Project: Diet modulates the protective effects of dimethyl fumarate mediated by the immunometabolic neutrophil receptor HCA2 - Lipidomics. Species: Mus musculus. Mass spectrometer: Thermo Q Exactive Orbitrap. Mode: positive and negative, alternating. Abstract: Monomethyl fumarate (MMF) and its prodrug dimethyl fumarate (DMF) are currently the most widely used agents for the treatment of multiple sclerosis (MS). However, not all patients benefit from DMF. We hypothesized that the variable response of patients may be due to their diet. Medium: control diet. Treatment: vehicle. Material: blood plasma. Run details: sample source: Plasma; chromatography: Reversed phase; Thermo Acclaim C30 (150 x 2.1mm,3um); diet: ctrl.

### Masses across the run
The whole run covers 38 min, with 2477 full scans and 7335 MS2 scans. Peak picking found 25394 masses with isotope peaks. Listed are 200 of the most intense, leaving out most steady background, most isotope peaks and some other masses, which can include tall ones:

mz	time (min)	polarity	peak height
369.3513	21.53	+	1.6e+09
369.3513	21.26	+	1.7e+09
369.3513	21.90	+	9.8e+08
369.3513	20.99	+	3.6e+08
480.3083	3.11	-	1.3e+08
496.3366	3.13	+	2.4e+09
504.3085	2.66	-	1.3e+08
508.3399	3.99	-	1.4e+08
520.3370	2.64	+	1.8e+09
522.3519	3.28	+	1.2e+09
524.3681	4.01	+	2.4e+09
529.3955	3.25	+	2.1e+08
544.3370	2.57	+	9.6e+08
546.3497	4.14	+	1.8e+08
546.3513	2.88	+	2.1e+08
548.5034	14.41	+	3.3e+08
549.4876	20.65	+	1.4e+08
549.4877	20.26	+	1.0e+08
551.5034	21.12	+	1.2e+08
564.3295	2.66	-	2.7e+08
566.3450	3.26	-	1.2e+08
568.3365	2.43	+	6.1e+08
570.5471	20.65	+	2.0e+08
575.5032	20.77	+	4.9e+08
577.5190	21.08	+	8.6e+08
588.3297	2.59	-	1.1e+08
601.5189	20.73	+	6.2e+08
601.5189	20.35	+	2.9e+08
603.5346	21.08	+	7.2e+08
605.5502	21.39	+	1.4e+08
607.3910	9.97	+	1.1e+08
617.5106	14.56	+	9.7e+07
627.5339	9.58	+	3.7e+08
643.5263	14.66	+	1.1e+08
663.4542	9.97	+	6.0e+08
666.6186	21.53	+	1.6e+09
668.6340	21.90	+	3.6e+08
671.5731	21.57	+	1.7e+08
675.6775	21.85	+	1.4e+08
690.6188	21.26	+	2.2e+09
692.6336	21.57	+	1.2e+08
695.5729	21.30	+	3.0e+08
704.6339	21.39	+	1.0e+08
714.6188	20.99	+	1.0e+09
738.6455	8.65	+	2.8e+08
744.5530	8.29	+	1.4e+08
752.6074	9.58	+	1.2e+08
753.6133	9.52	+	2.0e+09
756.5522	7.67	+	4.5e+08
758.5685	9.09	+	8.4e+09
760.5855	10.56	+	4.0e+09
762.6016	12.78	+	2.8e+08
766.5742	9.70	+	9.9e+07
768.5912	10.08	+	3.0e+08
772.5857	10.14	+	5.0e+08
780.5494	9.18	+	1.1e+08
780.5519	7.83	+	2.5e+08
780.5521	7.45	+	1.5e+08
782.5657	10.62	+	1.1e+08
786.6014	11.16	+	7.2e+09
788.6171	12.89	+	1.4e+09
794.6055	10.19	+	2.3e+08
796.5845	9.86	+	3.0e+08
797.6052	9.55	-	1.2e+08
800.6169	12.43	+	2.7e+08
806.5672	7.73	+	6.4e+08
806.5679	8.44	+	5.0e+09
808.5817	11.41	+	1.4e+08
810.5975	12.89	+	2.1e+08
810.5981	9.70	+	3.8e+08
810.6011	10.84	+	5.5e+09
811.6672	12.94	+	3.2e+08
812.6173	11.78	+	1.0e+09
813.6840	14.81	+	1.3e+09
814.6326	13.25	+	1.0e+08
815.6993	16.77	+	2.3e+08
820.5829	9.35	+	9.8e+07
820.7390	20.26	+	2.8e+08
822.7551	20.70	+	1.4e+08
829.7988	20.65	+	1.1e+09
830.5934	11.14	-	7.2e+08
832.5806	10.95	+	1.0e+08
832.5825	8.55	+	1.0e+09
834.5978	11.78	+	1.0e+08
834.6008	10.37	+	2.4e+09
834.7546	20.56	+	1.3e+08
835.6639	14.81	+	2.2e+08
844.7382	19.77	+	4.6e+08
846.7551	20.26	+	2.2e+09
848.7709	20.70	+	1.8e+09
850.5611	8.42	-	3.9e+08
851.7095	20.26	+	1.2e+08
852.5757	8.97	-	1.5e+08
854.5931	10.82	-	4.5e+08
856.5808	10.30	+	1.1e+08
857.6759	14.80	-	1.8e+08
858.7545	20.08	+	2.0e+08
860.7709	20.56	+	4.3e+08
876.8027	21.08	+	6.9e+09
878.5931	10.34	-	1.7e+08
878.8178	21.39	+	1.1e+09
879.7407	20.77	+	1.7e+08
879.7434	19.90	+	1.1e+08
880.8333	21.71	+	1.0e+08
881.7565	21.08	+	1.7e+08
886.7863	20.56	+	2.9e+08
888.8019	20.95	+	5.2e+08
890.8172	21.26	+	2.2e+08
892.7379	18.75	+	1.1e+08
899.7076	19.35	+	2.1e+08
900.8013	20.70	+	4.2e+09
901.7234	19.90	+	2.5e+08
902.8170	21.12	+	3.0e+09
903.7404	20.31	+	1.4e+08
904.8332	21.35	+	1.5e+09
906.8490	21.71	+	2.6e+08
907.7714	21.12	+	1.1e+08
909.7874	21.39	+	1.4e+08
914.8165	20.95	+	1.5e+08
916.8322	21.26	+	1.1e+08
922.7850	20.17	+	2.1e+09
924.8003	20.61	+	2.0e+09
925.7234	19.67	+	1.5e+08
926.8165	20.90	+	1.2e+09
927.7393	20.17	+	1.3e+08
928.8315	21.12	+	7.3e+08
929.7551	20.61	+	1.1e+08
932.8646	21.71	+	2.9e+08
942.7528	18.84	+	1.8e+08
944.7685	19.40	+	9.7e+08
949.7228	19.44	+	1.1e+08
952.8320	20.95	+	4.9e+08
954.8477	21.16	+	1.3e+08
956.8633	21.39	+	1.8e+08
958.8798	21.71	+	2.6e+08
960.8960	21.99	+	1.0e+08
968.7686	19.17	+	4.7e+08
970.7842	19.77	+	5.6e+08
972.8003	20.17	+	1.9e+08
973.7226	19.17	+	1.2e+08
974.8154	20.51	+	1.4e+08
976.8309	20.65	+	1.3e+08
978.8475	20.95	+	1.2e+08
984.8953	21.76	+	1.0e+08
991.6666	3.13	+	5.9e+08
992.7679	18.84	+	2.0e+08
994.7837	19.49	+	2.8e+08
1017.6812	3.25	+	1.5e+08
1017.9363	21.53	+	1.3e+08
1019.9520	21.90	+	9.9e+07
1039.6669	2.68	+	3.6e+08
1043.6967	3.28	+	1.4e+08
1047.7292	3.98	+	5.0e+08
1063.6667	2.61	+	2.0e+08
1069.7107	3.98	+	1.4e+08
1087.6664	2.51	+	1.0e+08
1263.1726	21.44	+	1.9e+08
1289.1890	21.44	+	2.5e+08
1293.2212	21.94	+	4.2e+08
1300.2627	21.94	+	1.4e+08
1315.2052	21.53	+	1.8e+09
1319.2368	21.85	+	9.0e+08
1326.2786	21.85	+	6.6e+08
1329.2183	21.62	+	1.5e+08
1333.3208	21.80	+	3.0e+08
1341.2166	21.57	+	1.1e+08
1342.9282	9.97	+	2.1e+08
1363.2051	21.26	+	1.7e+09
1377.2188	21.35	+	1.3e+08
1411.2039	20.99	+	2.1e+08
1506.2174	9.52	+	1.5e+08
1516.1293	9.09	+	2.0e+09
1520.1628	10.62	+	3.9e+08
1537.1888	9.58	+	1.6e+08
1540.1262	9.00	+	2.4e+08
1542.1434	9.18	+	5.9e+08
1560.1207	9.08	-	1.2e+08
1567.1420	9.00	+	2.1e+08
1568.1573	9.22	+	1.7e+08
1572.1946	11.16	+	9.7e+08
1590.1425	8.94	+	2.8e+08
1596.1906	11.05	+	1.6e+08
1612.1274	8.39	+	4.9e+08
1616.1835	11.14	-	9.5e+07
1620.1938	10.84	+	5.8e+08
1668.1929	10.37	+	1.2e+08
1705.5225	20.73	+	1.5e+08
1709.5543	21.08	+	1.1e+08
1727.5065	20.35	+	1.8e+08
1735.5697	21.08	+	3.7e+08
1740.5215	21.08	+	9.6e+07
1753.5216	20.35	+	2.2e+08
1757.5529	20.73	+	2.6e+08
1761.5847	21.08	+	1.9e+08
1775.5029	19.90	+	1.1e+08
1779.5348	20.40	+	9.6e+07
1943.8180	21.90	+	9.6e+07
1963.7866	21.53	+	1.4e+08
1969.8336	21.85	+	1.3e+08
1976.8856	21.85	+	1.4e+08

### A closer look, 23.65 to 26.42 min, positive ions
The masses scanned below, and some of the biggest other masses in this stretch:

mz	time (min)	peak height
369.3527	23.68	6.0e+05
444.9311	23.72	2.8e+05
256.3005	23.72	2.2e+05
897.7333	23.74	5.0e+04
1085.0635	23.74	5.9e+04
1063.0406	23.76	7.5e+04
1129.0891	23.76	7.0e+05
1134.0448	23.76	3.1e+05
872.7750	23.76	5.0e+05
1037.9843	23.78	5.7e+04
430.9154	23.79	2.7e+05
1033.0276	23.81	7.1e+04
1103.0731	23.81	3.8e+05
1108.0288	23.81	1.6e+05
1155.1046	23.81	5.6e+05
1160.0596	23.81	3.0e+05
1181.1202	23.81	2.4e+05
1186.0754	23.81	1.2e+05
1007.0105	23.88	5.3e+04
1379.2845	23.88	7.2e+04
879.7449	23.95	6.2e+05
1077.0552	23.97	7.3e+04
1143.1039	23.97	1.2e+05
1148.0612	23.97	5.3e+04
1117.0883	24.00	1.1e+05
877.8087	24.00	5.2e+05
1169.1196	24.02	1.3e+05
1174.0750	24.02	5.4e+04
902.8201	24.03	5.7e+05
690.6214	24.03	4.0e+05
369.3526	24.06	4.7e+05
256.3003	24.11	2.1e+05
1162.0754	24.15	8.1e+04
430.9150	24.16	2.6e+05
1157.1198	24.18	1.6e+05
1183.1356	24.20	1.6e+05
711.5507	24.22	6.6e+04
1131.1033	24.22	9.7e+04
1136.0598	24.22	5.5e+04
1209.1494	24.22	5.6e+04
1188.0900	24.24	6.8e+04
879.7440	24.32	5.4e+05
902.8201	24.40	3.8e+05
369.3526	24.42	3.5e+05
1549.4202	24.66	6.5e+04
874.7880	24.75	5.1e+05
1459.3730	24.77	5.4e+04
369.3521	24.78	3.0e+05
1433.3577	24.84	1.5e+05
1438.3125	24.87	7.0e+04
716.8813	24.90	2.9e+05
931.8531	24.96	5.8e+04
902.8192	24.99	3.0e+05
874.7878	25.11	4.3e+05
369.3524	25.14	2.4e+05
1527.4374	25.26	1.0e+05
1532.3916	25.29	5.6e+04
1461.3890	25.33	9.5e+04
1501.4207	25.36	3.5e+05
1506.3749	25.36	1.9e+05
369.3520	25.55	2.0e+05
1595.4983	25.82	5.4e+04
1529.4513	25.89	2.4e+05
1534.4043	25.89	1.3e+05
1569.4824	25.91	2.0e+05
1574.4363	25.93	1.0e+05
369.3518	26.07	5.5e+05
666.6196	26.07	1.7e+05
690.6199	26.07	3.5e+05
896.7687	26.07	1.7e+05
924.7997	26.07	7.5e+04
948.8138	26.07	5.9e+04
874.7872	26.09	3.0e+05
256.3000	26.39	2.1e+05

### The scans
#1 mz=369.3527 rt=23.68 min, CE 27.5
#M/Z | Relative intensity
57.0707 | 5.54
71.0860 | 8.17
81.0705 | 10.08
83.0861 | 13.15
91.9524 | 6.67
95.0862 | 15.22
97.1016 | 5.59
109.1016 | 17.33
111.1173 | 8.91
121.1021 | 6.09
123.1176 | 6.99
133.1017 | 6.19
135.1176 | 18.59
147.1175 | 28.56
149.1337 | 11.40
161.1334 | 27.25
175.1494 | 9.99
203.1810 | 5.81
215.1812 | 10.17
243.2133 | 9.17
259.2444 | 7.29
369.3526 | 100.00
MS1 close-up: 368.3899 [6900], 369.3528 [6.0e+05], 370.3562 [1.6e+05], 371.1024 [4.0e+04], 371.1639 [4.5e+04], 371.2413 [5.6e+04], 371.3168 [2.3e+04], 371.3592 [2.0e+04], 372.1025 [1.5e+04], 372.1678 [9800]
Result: Composition C27H45+; not identified further. Confidence 1.00. Class: Steroids and steroid derivatives.
Fragment ions: 57.0707 = C4H9+; 71.0860 = C5H11+; 81.0705 = C6H9+; 83.0861 = C6H11+; 95.0862 = C7H11+; 97.1016 = C7H13+; 109.1016 = C8H13+; 111.1173 = C8H15+; 121.1021 = C9H13+; 123.1176 = C9H15+; 133.1017 = C10H13+; 135.1176 = C10H15+; 147.1175 = C11H15+; 149.1337 = C11H17+; 161.1334 = C12H17+; 175.1494 = C13H19+; 203.1810 = C15H23+; 215.1812 = C16H23+; 243.2133 = C18H27+; 259.2444 = C19H31+; 369.3526 = C27H45+ (precursor)

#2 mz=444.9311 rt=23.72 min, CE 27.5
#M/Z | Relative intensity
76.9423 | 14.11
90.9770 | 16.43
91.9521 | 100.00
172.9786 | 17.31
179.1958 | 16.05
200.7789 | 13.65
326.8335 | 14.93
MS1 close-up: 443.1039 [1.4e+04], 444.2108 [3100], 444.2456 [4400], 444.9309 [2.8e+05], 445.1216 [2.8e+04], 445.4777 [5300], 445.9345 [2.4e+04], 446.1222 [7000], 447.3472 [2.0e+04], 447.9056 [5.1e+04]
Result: Reads as inorganic or metal-containing ion. Confidence 0.65.

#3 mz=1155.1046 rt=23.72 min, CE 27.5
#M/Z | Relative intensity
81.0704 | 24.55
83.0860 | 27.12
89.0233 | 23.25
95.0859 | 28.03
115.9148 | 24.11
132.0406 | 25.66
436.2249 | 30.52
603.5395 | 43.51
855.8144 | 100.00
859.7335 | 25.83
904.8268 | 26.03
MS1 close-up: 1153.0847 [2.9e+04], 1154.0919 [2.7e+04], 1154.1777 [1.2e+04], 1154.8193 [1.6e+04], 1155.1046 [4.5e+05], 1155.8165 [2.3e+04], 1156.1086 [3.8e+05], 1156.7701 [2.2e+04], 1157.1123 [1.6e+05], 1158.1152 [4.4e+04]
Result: By mass alone: 95.0859 C7H11+, 89.0233 C3H5O3+, 83.0860 C6H11+, 81.0704 C6H9+.

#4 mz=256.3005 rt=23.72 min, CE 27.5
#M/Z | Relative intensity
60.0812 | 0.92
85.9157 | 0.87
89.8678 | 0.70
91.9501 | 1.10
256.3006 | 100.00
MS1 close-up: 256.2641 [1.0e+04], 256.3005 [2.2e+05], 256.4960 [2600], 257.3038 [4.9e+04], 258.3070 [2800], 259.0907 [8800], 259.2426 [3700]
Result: Ion formula probably C17H38N+.

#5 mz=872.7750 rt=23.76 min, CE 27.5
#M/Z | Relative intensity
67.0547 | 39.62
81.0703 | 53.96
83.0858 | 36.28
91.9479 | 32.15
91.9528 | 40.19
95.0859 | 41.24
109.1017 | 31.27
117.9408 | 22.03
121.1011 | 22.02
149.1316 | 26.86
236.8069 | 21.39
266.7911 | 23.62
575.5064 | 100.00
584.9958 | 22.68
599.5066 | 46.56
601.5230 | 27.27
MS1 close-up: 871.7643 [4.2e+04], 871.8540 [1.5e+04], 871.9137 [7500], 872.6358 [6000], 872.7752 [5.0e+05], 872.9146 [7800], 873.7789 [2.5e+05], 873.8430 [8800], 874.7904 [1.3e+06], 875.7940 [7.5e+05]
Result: Level 3: TG 52:4 | C55H98O6 | [M+NH4]+.
Fragment ions: 67.0547 = C5H7+; 81.0703 = C6H9+; 83.0858 = C6H11+; 95.0859 = C7H11+; 109.1017 = C8H13+; 121.1011 = C9H13+; 575.5064 = C37H67O4+; 599.5066 = C39H67O4+; 601.5230 = C39H69O4+

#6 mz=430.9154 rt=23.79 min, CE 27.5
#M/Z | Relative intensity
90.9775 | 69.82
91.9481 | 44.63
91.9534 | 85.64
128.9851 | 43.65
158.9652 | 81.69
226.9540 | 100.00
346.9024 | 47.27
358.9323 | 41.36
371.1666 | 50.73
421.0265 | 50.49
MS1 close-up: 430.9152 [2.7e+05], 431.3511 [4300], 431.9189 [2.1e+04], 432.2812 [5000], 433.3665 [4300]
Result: Reads as salt cluster ion. A better scan would help confirm this. Confidence 0.92.

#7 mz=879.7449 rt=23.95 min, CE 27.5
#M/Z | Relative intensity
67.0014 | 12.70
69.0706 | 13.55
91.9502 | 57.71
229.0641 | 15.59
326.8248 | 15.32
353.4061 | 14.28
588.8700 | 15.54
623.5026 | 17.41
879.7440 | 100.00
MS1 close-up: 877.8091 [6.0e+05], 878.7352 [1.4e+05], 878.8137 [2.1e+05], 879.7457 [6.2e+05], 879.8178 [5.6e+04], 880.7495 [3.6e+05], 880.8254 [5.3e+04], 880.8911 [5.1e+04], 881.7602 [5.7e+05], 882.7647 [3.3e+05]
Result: Ion formula probably C55H100NaO6+. This ion alone may not settle the call.

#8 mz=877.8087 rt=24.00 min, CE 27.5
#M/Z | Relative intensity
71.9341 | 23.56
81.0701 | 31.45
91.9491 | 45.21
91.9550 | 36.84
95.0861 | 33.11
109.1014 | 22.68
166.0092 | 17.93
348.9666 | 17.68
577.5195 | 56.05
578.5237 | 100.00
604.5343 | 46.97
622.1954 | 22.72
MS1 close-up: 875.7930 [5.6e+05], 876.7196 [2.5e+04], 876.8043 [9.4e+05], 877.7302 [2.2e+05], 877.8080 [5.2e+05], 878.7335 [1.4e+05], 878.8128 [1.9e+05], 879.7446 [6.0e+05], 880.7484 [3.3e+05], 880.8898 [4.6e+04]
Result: Ion formula probably C55H106NO6+. What was isolated is the M+1 isotope of that ion.

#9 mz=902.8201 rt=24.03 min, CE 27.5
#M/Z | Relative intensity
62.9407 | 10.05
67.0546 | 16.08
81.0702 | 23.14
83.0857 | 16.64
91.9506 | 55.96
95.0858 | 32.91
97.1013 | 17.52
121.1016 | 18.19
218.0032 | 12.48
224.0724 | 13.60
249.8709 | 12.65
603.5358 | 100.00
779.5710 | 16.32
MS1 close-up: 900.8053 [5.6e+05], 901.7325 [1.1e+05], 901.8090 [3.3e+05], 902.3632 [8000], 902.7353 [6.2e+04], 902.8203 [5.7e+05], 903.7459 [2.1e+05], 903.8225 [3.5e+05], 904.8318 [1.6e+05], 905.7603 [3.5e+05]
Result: [M+NH4]+ of TG 54:3, C57H104O6 (rule-based lipid annotation).
Fragment ions: 67.0546 = C5H7+; 81.0702 = C6H9+; 83.0857 = C6H11+; 95.0858 = C7H11+; 97.1013 = C7H13+; 121.1016 = C9H13+; 603.5358 = C39H71O4+

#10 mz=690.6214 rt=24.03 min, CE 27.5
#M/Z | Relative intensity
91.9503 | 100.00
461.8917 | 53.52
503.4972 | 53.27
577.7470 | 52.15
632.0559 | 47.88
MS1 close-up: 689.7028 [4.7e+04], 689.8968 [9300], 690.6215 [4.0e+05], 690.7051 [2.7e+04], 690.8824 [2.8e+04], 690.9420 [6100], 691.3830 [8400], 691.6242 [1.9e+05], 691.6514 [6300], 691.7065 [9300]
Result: Reads as inorganic or metal-containing ion. Confidence 0.65.

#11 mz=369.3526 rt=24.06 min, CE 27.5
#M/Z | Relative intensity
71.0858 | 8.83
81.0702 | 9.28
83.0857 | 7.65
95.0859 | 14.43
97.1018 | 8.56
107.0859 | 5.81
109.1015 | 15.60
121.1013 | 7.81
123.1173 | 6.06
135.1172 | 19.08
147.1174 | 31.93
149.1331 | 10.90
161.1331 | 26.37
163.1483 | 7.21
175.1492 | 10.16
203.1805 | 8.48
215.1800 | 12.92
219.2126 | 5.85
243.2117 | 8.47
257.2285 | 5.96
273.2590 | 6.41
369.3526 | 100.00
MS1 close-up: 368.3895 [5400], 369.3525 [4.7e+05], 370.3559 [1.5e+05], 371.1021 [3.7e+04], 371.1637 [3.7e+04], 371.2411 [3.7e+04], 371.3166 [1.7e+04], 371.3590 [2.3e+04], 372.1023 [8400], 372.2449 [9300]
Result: Composition C27H45+; not identified further. Confidence 1.00. Class: Steroids and steroid derivatives.
Fragment ions: 71.0858 = C5H11+; 81.0702 = C6H9+; 83.0857 = C6H11+; 95.0859 = C7H11+; 97.1018 = C7H13+; 107.0859 = C8H11+; 109.1015 = C8H13+; 121.1013 = C9H13+; 123.1173 = C9H15+; 135.1172 = C10H15+; 147.1174 = C11H15+; 149.1331 = C11H17+; 161.1331 = C12H17+; 163.1483 = C12H19+; 175.1492 = C13H19+; 203.1805 = C15H23+; 215.1800 = C16H23+; 219.2126 = C16H27+; 243.2117 = C18H27+; 257.2285 = C19H29+; 273.2590 = C20H33+ loss of C7H12; 369.3526 = C27H45+ (precursor)

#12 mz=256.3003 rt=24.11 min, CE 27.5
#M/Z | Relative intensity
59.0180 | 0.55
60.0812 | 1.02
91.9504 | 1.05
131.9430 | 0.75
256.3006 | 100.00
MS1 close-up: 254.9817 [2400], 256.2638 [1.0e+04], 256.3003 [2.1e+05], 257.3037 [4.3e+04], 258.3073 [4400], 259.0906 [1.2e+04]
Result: Ion formula probably C17H38N+.

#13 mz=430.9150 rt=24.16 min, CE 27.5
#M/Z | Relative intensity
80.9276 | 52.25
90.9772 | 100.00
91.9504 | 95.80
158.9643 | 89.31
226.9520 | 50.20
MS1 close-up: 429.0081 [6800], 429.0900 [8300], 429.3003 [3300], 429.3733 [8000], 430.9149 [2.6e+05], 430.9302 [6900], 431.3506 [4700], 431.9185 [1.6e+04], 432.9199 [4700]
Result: Reads as salt cluster ion. Confidence 0.80.

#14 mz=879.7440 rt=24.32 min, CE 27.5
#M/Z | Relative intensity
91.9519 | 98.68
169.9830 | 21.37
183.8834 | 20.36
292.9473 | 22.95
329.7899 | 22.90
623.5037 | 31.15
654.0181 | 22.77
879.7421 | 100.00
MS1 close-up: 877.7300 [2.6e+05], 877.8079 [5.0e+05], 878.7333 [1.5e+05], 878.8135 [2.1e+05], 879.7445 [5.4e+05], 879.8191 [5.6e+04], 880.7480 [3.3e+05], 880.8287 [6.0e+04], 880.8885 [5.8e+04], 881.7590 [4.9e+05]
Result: Composition C55H100NaO6+; not identified further. This ion alone may not settle the call. Some main peaks are unassigned, so the spectrum may be mixed.

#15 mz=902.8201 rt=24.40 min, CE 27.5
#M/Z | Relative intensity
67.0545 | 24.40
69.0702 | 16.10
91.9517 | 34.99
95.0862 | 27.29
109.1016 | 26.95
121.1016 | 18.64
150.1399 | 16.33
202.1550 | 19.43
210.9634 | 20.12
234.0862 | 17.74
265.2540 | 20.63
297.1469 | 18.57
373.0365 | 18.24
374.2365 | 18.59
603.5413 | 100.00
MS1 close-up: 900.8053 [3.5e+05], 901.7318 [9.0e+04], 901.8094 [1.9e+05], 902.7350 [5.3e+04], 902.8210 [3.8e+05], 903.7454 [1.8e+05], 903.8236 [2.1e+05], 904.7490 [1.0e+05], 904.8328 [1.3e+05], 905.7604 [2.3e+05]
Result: Lipid: TG 54:3 (C57H104O6, [M+NH4]+).
Fragment ions: 67.0545 = C5H7+; 69.0702 = C5H9+; 95.0862 = C7H11+; 109.1016 = C8H13+; 121.1016 = C9H13+; 265.2540 = C18H33O+; 374.2365 = C22H32NO4+; 603.5413 = C39H71O4+

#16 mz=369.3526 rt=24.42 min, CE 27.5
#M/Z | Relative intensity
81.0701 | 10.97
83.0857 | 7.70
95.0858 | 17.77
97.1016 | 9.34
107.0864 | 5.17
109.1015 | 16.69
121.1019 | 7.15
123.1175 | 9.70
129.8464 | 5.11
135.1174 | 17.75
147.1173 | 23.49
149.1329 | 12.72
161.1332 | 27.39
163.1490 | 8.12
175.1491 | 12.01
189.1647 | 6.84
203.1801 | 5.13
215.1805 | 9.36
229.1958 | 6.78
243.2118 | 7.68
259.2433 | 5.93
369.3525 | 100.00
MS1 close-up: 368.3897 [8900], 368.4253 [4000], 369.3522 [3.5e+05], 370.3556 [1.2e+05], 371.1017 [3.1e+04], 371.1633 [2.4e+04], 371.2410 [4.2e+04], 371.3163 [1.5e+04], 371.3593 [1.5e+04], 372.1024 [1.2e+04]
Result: Composition C27H45+; not identified further. Confidence 1.00. Class: Steroids and steroid derivatives.
Fragment ions: 81.0701 = C6H9+; 83.0857 = C6H11+; 95.0858 = C7H11+; 97.1016 = C7H13+; 107.0864 = C8H11+; 109.1015 = C8H13+; 121.1019 = C9H13+; 123.1175 = C9H15+; 135.1174 = C10H15+; 147.1173 = C11H15+; 149.1329 = C11H17+; 161.1332 = C12H17+; 163.1490 = C12H19+; 175.1491 = C13H19+; 189.1647 = C14H21+; 203.1801 = C15H23+; 215.1805 = C16H23+; 229.1958 = C17H25+; 243.2118 = C18H27+; 259.2433 = C19H31+; 369.3525 = C27H45+ (precursor)

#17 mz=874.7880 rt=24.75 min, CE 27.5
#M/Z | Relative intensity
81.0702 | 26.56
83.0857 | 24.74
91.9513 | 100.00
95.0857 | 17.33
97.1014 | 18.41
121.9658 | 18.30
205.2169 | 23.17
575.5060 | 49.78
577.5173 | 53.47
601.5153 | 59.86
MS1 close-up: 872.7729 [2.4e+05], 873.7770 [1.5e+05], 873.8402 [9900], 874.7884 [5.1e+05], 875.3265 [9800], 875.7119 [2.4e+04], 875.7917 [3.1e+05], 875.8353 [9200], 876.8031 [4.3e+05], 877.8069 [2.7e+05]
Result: [M+NH4]+ of TG 52:3, C55H100O6 (rule-based lipid annotation).
Fragment ions: 81.0702 = C6H9+; 83.0857 = C6H11+; 95.0857 = C7H11+; 97.1014 = C7H13+; 575.5060 = C37H67O4+; 577.5173 = C37H69O4+

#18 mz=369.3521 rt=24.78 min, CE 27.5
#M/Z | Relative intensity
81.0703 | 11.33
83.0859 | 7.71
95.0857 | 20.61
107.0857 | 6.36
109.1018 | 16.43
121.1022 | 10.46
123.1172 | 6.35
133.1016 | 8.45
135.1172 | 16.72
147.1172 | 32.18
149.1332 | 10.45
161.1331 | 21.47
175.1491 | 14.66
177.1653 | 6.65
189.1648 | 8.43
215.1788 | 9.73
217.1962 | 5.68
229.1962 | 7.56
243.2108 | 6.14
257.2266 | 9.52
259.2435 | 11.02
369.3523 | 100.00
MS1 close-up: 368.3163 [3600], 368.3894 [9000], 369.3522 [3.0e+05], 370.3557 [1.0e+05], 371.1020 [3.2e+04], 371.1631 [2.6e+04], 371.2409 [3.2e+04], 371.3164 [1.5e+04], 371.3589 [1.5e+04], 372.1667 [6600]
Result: Composition C27H45+; not identified further. Confidence 1.00. Class: Steroids and steroid derivatives.
Fragment ions: 81.0703 = C6H9+; 83.0859 = C6H11+; 95.0857 = C7H11+; 107.0857 = C8H11+; 109.1018 = C8H13+; 121.1022 = C9H13+; 123.1172 = C9H15+; 133.1016 = C10H13+; 135.1172 = C10H15+; 147.1172 = C11H15+; 149.1332 = C11H17+; 161.1331 = C12H17+; 175.1491 = C13H19+; 177.1653 = C13H21+; 189.1648 = C14H21+; 215.1788 = C16H23+; 217.1962 = C16H25+; 229.1962 = C17H25+; 243.2108 = C18H27+; 257.2266 = C19H29+; 259.2435 = C19H31+; 369.3523 = C27H45+ (precursor)

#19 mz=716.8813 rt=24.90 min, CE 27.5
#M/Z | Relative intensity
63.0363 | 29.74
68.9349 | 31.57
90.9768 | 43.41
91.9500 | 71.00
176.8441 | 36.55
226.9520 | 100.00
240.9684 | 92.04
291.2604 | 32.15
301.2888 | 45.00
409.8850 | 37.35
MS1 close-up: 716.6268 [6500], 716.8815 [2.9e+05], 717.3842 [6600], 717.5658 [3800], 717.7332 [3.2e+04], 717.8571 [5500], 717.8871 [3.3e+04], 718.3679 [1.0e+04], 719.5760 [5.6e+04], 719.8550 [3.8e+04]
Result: Reads as salt cluster ion (C11H12O20Na11+). Confidence 0.60.

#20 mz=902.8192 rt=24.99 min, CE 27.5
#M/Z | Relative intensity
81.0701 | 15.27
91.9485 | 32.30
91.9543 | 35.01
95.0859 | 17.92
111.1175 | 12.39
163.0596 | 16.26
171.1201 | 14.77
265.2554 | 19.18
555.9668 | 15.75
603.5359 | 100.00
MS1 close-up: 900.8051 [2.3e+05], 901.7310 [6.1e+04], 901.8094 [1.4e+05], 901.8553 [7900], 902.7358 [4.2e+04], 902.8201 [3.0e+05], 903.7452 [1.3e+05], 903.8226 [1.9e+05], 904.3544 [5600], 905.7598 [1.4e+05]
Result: [M+NH4]+ of TG 54:3, C57H104O6 (rule-based lipid annotation).
Fragment ions: 81.0701 = C6H9+; 95.0859 = C7H11+; 111.1175 = C8H15+; 163.0596 = C6H11O5+; 265.2554 = C18H33O+; 603.5359 = C39H71O4+

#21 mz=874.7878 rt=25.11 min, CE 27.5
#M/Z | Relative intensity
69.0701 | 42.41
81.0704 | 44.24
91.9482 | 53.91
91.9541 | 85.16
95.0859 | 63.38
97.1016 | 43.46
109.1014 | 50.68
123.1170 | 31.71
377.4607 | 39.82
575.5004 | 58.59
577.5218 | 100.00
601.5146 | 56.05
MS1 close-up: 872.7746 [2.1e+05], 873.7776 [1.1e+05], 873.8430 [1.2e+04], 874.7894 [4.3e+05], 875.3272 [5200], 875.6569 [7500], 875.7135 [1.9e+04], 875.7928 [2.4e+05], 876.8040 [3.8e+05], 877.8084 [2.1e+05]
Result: [M+NH4]+ of TG 52:3, C55H100O6 (rule-based lipid annotation).
Fragment ions: 69.0701 = C5H9+; 81.0704 = C6H9+; 95.0859 = C7H11+; 97.1016 = C7H13+; 109.1014 = C8H13+; 123.1170 = C9H15+; 577.5218 = C37H69O4+

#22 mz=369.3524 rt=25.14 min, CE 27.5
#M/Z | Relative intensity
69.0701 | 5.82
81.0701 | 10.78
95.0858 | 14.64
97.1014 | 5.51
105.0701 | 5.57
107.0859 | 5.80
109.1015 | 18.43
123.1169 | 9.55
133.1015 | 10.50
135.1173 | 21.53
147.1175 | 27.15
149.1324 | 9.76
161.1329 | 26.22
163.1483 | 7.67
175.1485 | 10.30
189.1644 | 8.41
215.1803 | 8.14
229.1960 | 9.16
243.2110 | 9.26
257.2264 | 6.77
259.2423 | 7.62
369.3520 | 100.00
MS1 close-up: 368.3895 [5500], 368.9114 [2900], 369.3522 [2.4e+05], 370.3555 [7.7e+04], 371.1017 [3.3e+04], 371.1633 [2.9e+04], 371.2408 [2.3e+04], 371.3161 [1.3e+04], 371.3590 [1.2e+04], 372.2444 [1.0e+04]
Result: Composition C27H45+; not identified further. Confidence 1.00. Class: Steroids and steroid derivatives.
Fragment ions: 69.0701 = C5H9+; 81.0701 = C6H9+; 95.0858 = C7H11+; 97.1014 = C7H13+; 105.0701 = C8H9+; 107.0859 = C8H11+; 109.1015 = C8H13+; 123.1169 = C9H15+; 133.1015 = C10H13+; 135.1173 = C10H15+; 147.1175 = C11H15+; 149.1324 = C11H17+; 161.1329 = C12H17+; 163.1483 = C12H19+; 175.1485 = C13H19+; 189.1644 = C14H21+; 215.1803 = C16H23+; 229.1960 = C17H25+; 243.2110 = C18H27+; 257.2264 = C19H29+; 259.2423 = C19H31+; 369.3520 = C27H45+ (precursor)

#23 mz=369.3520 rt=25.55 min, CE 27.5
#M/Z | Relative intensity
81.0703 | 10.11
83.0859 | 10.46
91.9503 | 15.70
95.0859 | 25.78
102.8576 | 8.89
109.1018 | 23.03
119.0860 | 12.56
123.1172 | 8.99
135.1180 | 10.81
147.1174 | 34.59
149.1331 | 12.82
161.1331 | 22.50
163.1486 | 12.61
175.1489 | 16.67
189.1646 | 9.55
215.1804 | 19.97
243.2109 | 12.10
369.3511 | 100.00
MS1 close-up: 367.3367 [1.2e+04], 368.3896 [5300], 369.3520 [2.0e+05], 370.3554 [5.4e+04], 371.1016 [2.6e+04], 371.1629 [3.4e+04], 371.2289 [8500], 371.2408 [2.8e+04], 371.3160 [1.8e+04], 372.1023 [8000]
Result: Composition C27H45+; not identified further. Confidence 1.00. Class: Steroids and steroid derivatives.
Fragment ions: 81.0703 = C6H9+; 83.0859 = C6H11+; 95.0859 = C7H11+; 109.1018 = C8H13+; 119.0860 = C9H11+; 123.1172 = C9H15+; 135.1180 = C10H15+; 147.1174 = C11H15+; 149.1331 = C11H17+; 161.1331 = C12H17+; 163.1486 = C12H19+; 175.1489 = C13H19+; 189.1646 = C14H21+; 215.1804 = C16H23+; 243.2109 = C18H27+; 369.3511 = C27H45+ (precursor)

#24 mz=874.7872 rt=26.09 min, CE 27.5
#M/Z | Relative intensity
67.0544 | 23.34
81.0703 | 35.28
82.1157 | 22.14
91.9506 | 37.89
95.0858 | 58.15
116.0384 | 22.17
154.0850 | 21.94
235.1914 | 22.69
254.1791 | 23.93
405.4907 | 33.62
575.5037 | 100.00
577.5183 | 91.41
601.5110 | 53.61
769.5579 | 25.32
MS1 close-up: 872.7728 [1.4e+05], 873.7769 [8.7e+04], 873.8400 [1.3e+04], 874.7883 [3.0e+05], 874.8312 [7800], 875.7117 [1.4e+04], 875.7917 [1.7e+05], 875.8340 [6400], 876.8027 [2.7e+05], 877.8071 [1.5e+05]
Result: Composition C55H104NO6+; not identified further. Confidence 1.00. Class: Glycerolipids.
Fragment ions: 67.0544 = C5H7+; 81.0703 = C6H9+; 95.0858 = C7H11+; 235.1914 = C12H27O4+; 575.5037 = C37H67O4+; 577.5183 = C37H69O4+; 601.5110 = C38H67NO4+•

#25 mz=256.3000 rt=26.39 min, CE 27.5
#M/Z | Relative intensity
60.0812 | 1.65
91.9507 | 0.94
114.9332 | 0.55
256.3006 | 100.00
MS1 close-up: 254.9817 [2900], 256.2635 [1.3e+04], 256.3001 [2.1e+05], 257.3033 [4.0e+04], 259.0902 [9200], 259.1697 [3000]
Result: Composition C17H38N+; not identified further. Confidence 1.00. Class: Organonitrogen compounds.
Fragment ions: 60.0812 = C3H10N+; 256.3006 = C17H38N+ (precursor)

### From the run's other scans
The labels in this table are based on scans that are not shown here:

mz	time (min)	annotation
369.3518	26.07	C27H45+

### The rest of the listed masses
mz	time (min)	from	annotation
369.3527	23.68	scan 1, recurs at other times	C27H45+ (perhaps background, or a peak's tail)
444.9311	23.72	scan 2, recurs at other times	probably an inorganic or metal-containing ion (perhaps background, or a peak's tail)
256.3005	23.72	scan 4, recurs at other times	tentatively C17H38N+ (perhaps background, or a peak's tail)
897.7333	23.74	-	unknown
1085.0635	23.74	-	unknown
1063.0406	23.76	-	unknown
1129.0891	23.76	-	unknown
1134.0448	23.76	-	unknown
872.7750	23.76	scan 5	TG 52:4, C55H98O6 [M+NH4]+
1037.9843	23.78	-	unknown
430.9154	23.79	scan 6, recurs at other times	probably a salt cluster ion (perhaps background, or a peak's tail)
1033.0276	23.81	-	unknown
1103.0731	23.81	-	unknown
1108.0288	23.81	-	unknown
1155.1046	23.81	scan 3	unknown
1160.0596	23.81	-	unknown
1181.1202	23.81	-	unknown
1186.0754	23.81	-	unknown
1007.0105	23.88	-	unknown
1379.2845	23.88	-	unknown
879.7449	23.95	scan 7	tentatively C55H100NaO6+
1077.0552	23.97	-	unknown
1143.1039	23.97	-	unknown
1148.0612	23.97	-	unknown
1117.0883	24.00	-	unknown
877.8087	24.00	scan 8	perhaps an isotope peak of C55H106NO6+
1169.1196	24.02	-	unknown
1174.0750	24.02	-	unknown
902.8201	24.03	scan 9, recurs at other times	TG 54:3, C57H104O6 [M+NH4]+ (perhaps background, or a peak's tail)
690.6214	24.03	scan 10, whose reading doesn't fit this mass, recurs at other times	unknown (perhaps background, or a peak's tail)
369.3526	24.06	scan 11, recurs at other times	C27H45+ (perhaps background, or a peak's tail)
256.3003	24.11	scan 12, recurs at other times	tentatively C17H38N+ (perhaps background, or a peak's tail)
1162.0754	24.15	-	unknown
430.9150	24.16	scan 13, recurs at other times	probably a salt cluster ion (perhaps background, or a peak's tail)
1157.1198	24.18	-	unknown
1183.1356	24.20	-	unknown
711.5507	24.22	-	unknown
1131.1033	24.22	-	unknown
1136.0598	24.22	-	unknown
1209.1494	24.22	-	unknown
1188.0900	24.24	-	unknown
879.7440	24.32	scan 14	probably C55H100NaO6+ (the spectrum may be mixed)
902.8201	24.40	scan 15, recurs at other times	TG 54:3, C57H104O6 [M+NH4]+ (perhaps background, or a peak's tail)
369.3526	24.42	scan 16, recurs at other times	C27H45+ (perhaps background, or a peak's tail)
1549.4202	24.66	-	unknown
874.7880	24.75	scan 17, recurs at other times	TG 52:3, C55H100O6 [M+NH4]+ (perhaps background, or a peak's tail)
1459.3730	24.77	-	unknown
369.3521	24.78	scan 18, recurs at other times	C27H45+ (perhaps background, or a peak's tail)
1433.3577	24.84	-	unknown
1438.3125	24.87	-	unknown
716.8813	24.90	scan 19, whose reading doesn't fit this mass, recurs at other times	unknown (perhaps background, or a peak's tail)
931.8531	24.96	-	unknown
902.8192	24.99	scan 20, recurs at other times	TG 54:3, C57H104O6 [M+NH4]+ (perhaps background, or a peak's tail)
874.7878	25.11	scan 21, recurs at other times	TG 52:3, C55H100O6 [M+NH4]+ (perhaps background, or a peak's tail)
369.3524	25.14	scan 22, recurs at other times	C27H45+ (perhaps background, or a peak's tail)
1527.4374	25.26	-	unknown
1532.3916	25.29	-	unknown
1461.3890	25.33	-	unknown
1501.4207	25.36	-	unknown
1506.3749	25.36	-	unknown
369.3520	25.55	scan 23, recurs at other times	C27H45+ (perhaps background, or a peak's tail)
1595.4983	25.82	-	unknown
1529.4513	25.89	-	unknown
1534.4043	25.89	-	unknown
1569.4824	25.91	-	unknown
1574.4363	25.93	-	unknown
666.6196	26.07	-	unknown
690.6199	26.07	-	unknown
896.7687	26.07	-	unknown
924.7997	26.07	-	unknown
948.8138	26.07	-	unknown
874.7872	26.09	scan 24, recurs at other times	C55H104NO6+ (perhaps background, or a peak's tail)
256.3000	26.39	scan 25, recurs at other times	C17H38N+ (perhaps background, or a peak's tail)